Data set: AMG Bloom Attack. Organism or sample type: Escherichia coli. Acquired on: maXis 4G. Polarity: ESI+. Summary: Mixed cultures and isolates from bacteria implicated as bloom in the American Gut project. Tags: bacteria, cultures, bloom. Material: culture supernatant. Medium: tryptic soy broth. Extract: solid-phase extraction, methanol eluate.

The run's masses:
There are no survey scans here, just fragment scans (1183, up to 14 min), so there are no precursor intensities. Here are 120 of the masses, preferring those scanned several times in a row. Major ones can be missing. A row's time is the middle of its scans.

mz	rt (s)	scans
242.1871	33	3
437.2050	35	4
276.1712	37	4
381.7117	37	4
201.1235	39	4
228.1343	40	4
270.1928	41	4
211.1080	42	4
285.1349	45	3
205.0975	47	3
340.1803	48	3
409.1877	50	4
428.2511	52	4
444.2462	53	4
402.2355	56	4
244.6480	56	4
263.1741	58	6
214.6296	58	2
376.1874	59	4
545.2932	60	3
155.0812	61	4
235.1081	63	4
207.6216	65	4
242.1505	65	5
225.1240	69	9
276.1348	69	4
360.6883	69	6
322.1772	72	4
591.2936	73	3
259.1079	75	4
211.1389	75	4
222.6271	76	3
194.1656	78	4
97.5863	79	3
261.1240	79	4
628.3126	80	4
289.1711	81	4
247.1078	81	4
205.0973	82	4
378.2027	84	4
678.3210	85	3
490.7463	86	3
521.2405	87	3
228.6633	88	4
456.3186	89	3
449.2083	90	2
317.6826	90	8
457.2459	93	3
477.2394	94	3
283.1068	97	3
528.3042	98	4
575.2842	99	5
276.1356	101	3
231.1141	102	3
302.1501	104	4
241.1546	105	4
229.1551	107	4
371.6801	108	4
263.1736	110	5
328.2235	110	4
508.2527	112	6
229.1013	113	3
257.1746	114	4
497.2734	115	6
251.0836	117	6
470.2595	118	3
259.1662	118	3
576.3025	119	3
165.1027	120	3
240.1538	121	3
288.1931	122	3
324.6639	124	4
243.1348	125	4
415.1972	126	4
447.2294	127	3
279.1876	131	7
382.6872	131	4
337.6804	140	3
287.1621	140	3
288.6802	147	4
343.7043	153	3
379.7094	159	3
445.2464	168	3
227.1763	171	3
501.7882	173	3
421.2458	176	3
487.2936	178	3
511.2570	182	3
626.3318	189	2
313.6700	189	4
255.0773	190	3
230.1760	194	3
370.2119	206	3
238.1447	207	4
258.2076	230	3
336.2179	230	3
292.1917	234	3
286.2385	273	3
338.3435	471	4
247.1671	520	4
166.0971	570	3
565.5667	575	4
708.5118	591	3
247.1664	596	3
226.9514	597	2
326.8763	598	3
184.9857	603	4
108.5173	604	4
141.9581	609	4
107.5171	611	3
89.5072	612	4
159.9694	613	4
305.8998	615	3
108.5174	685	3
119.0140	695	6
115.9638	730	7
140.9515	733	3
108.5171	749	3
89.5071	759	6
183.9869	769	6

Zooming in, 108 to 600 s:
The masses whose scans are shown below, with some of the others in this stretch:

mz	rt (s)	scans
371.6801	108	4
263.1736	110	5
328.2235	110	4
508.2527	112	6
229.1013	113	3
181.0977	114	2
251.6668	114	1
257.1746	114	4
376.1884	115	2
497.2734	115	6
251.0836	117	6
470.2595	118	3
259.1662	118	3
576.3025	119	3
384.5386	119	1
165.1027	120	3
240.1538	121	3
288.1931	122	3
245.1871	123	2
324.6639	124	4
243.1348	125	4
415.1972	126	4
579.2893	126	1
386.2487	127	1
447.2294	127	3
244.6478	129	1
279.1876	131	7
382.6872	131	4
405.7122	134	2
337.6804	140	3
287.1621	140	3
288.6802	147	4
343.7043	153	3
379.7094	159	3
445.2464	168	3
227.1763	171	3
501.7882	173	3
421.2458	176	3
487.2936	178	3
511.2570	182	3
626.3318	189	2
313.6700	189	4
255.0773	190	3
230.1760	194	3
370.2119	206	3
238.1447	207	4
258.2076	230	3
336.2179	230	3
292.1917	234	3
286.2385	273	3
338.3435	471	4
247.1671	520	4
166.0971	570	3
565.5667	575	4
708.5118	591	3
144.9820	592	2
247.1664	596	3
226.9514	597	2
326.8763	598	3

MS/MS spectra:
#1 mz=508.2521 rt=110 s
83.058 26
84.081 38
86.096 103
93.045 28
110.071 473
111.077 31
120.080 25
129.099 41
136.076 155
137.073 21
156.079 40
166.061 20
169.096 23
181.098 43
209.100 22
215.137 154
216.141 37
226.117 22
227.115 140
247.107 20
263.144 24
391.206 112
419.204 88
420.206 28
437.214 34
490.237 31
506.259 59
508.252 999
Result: Tentative composition C22H34N7O7+.
Peak assignments:
84.081 = C5H10N+
93.045 = C5H5N2+
110.071 = C5H8N3+
136.076 = C8H10NO+
166.061 = C7H8N3O2+
181.098 = C9H13N2O2+
247.107 = C13H15N2O3+
391.206 = C15H29N5O7+•
419.204 = C19H27N6O5+ (loss of C3H7NO2)
437.214 = C19H29N6O6+ (loss of C3H5NO)
508.252 = C22H34N7O7+ precursor

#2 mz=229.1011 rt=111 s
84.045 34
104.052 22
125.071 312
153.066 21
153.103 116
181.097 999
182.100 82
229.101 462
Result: Tentatively cyclo(methionylpropyl), CSCCC1NC(=O)C2CCCN2C1=O or a related isomer (C10H16N2O2S, [M+H]+).
Peak assignments:
125.071 = C6H9N2O+ (loss of C4H8OS)
153.103 = C8H13N2O+ (loss of C2H4OS)
181.097 = C9H13N2O2+ (loss of CH4S)
229.101 = C10H17N2O2S+ precursor

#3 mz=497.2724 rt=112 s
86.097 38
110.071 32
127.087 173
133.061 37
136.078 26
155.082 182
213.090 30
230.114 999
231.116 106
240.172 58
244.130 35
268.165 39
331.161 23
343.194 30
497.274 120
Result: Tentatively CCC(C)C(NC(=O)C1CCCN1C(=O)CN)C(=O)N1CCCC1C(=O)NC(CC(N)=O)C(=O)O or a related isomer (C22H36N6O7, [M+H]+). Class: Polypeptides.
Peak assignments:
127.087 = C6H11N2O+
155.082 = C7H11N2O2+
230.114 = C9H16N3O4+
497.274 = C22H37N6O7+ precursor

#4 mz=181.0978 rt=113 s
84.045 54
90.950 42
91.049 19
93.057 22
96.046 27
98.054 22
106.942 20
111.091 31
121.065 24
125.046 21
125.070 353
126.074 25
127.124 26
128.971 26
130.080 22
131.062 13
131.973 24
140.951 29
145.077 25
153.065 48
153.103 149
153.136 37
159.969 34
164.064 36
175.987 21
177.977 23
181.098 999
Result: The ion is C9H13N2O2+. This scan alone may not settle the call.

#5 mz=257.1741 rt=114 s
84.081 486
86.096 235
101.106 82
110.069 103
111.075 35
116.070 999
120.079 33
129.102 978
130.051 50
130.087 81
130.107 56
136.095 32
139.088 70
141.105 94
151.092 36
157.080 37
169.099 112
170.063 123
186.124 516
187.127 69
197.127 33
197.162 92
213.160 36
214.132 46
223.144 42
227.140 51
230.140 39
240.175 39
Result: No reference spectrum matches. No confident formula. Small ions: 86.096 C5H12N+, 84.081 C5H10N+. Often a marker: 86.096 (leucine or isoleucine immonium), 84.081 (lysine or pipecolate immonium); isomers are possible.

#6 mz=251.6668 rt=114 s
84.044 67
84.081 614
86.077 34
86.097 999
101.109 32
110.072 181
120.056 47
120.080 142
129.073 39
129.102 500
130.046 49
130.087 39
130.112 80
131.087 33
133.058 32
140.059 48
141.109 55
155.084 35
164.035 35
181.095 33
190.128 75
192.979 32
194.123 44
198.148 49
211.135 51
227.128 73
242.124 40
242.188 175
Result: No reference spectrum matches. No confident formula.

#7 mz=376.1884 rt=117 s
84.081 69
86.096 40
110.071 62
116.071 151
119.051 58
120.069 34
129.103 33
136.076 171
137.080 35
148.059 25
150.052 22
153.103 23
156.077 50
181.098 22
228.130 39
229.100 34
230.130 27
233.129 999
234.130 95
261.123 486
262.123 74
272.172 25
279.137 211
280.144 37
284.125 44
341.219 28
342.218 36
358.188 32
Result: Likely Pro-Tyr-Pro, O=C(NC(Cc1ccc(O)cc1)C(=O)N1CCCC1C(=O)O)C1CCCN1 or a close isomer (C19H25N3O5, [M+H]+).
Peak assignments:
84.081 = C5H10N+
86.096 = C5H12N+
110.071 = C5H8N3+
116.071 = C5H10NO2+
136.076 = C8H10NO+
156.077 = C6H10N3O2+
233.129 = C13H17N2O2+ (loss of C6H9NO3)
261.123 = C14H17N2O3+ (loss of C5H9NO2)
262.123 = C18H16NO+
279.137 = C17H17N3O+•
284.125 = C12H18N3O5+ (loss of C7H8)

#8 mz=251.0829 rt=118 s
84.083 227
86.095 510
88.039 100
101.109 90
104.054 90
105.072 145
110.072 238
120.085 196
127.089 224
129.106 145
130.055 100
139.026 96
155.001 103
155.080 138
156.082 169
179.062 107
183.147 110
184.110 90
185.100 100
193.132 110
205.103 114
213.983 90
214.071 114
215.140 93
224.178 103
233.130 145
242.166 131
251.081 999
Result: Elutes with scan 2, and together they fit one molecule, C10H16N2O2S, as [M+H]+ there and [M+Na]+ here. The ion is then C10H16N2NaO2S+.

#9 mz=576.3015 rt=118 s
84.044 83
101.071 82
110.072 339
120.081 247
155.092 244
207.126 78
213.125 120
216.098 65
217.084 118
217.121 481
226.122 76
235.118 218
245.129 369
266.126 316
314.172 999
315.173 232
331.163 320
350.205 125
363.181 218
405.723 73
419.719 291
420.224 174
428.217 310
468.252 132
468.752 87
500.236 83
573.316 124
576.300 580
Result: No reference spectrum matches. No confident formula. Small ions: 155.092 C6H11N4O+, 120.081 C8H10N+, 101.071 C4H9N2O+, 84.044 C4H6NO+. Often a marker: 120.081 (phenylalanine immonium); isomers are possible.

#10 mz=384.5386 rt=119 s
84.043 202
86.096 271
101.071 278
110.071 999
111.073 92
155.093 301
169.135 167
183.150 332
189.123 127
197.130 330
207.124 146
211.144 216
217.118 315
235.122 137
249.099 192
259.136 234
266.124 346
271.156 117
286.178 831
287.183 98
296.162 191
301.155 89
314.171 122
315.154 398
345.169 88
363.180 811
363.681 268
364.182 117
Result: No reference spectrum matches. No confident formula. Small ions: 169.135 C9H17N2O+, 101.071 C4H9N2O+, 86.096 C5H12N+. Often a marker: 86.096 (leucine or isoleucine immonium); isomers are possible.

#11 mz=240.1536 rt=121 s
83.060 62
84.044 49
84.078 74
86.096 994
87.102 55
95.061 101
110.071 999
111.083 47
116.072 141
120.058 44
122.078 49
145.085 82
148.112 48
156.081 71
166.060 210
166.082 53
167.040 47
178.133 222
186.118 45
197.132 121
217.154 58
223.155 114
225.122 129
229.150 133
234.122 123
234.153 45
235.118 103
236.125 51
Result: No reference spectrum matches. No confident formula. Small ions: 95.061 C5H7N2+, 86.096 C5H12N+, 83.060 C4H7N2+. Often a marker: 86.096 (leucine or isoleucine immonium); isomers are possible.

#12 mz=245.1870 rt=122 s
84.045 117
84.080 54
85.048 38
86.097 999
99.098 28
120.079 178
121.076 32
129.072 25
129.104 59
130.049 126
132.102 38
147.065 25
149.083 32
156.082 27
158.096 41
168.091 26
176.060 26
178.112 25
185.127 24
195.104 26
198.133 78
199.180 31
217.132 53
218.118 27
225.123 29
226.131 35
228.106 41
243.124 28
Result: C12H25N2O3+; most likely C12H24N2O3 as [M+H]+. No structure assigned. Class: Carboxylic acids and derivatives. This scan alone may not settle the call.
Peak assignments:
84.045 = C4H6NO+ (loss of C8H19NO2)
84.080 = C5H10N+ (loss of C7H15NO3)
86.097 = C5H12N+ (loss of C7H13NO3)
130.049 = C5H8NO3+ (loss of C7H17N)
Candidates for C12H24N2O3 [M+H]+, with the chance of each:
0.06 Leucylleucine, CC(C)CC(N)C(=O)NC(CC(C)C)C(=O)O
0.05 H-Leu-Ile-OH, CCC(C)C(NC(=O)C(N)CC(C)C)C(=O)O
0.89 none of these

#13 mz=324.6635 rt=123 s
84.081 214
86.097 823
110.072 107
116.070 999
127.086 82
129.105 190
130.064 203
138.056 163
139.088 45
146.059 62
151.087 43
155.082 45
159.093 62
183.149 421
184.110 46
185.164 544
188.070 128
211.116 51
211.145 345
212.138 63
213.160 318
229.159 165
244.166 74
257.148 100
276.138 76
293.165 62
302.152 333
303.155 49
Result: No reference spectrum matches. No confident formula. Small ions: 116.070 C5H10NO2+, 86.097 C5H12N+, 84.081 C5H10N+. Often a marker: 86.097 (leucine or isoleucine immonium), 84.081 (lysine or pipecolate immonium); isomers are possible.

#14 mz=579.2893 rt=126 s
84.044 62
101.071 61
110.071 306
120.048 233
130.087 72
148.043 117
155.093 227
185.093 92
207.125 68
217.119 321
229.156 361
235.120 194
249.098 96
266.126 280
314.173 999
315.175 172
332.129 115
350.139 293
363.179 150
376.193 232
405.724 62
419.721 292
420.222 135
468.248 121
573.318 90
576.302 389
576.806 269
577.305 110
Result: C25H39N8O8+; most likely C25H38N8O8 as [M+H]+. No structure assigned.
Peak assignments:
84.044 = C4H6NO+
101.071 = C4H9N2O+
110.071 = C5H8N3+
130.087 = C6H12NO2+
155.093 = C6H11N4O+
185.093 = C8H13N2O3+
207.125 = C10H15N4O+
229.156 = C11H21N2O3+

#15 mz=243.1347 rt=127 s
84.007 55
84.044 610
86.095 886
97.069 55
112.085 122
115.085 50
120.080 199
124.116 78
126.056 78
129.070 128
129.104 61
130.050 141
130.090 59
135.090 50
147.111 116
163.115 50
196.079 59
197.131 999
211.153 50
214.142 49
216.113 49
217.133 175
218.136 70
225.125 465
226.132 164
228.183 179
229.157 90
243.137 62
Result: The ion is C11H19N2O4+. This scan alone may not settle the call.

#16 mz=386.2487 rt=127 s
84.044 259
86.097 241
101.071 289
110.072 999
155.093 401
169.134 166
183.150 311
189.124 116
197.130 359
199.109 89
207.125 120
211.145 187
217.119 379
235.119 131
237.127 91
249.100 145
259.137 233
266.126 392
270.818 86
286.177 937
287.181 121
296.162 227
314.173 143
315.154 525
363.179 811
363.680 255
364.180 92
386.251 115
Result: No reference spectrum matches. No confident formula. Small ions: 169.134 C9H17N2O+, 101.071 C4H9N2O+, 86.097 C5H12N+, 84.044 C4H6NO+. Often a marker: 86.097 (leucine or isoleucine immonium), 84.044 (glutamate or glutamine fragment); isomers are possible.

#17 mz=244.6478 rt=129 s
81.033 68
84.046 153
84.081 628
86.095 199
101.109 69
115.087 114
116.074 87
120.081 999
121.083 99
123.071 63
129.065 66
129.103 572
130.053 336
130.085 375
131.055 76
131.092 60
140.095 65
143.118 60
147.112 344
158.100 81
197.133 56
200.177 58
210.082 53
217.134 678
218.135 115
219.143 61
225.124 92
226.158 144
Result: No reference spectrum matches. No confident formula.

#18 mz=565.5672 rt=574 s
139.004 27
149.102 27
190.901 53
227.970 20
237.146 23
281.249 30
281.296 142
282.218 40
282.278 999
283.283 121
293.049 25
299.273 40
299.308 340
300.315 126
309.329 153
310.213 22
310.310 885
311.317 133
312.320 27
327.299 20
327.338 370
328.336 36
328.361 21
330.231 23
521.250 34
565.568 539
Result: Likely N-[2-(hexadecanoylamino)ethyl]octadecanamide, CCCCCCCCCCCCCCCCCC(=O)NCCNC(=O)CCCCCCCCCCCCCCC or a close isomer (C36H72N2O2, [M+H]+).
Peak assignments:
281.296 = C18H37N2+
282.278 = C18H36NO+
299.273 = C22H35+
310.310 = C20H40NO+
327.338 = C20H43N2O+
565.568 = C36H73N2O2+ precursor

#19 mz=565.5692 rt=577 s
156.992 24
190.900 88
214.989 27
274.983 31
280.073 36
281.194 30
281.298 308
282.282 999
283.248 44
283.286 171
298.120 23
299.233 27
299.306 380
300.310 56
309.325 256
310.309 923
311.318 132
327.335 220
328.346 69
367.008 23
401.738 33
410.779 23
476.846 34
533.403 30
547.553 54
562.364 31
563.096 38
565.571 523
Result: The ion is C36H73N2O2+. This scan alone may not settle the call.

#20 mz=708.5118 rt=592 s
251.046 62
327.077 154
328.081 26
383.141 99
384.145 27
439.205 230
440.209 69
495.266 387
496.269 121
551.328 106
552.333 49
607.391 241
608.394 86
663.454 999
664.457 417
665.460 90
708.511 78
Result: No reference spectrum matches. Tentative formulas, best first: C37H76NO7P2+, score 0.27. Losses from the precursor: C2H7N to 663.454.

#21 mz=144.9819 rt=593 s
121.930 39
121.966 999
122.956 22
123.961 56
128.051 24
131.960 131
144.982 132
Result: Reads as inorganic or metal-containing ion.

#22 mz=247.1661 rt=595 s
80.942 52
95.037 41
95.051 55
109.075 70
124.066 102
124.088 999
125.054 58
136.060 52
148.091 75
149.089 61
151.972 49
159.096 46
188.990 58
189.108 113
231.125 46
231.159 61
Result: Tentative composition C12H19N6+. This scan alone may not settle the call.
Peak assignments:
124.088 = C6H10N3+ (loss of C6H9N3)

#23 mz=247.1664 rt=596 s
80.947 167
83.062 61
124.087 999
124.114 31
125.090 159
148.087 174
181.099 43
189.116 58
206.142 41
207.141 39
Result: The ion is C12H19N6+. This scan alone may not settle the call.
Peak assignments:
124.087 = C6H10N3+ (loss of C6H9N3)
148.087 = C8H10N3+ (loss of C4H9N3)

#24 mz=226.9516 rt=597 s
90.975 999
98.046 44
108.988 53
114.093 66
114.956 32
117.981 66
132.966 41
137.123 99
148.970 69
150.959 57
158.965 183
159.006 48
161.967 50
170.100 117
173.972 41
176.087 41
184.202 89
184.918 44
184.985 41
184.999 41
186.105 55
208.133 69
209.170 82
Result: Reads as salt cluster ion. This scan alone may not settle the call.

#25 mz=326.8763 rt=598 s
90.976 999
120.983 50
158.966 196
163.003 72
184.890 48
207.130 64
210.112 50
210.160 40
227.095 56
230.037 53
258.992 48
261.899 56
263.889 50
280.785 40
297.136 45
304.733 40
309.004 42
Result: Probably not a sample metabolite as such: salt cluster ion, C2H6O6Cl2Na4K+.

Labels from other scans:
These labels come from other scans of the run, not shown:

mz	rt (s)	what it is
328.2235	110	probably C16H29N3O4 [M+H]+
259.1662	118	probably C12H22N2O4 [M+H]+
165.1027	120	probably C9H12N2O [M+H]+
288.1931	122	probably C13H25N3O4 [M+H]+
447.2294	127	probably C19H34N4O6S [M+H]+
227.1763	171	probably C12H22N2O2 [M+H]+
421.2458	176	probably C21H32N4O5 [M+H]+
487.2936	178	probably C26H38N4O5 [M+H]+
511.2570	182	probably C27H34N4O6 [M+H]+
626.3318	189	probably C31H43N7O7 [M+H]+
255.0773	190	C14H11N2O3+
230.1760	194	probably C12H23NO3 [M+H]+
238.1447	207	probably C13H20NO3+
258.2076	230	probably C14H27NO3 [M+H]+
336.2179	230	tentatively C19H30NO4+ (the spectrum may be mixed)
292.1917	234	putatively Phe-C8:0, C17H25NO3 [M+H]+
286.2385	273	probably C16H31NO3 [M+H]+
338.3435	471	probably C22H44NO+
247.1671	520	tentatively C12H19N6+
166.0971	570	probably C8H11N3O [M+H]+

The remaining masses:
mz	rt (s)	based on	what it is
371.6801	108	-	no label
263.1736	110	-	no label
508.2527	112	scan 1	tentatively C22H34N7O7+
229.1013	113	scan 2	tentatively cyclo(methionylpropyl) or an isomer, C10H16N2O2S [M+H]+
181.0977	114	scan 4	probably C9H13N2O2+
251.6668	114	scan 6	no label
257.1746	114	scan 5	no label
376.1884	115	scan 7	likely Pro-Tyr-Pro or an isomer, C19H25N3O5 [M+H]+
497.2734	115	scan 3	tentatively CCC(C)C(NC(=O)C1CCCN1C(=O)CN)C(=O)N1CCCC1C(=O)NC(CC(N)=O)C(=O)O or an isomer, C22H36N6O7 [M+H]+
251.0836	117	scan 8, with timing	probably [M+Na]+ of the molecule that gives 229.1013 (tentatively cyclo(methionylpropyl) or an isomer)
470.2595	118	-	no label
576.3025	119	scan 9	no label
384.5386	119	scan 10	no label
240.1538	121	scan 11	no label
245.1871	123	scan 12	probably C12H24N2O3 [M+H]+
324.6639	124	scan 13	no label
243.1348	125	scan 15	probably C11H19N2O4+
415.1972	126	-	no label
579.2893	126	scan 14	probably C25H38N8O8 [M+H]+
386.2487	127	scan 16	no label
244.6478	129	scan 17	no label
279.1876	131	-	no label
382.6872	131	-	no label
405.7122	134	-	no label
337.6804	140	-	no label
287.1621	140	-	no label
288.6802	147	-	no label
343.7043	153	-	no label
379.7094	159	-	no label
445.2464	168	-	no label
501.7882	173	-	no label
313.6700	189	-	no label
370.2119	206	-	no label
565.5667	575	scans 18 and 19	likely N-[2-(hexadecanoylamino)ethyl]octadecanamide or an isomer, C36H72N2O2 [M+H]+, usually a lab contaminant
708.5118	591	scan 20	no label
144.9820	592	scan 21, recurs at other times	probably an inorganic or metal-containing ion (perhaps background, or a peak's tail)
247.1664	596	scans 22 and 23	tentatively C12H19N6+
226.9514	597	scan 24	probably a salt cluster ion
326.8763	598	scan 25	probably a salt cluster ion

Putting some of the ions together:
- At 113 s, 2 masses probably come from one molecule, tentatively cyclo(methionylpropyl) or an isomer (C10H16N2O2S): 229.1013 [M+H]+ and 251.0836 [M+Na]+.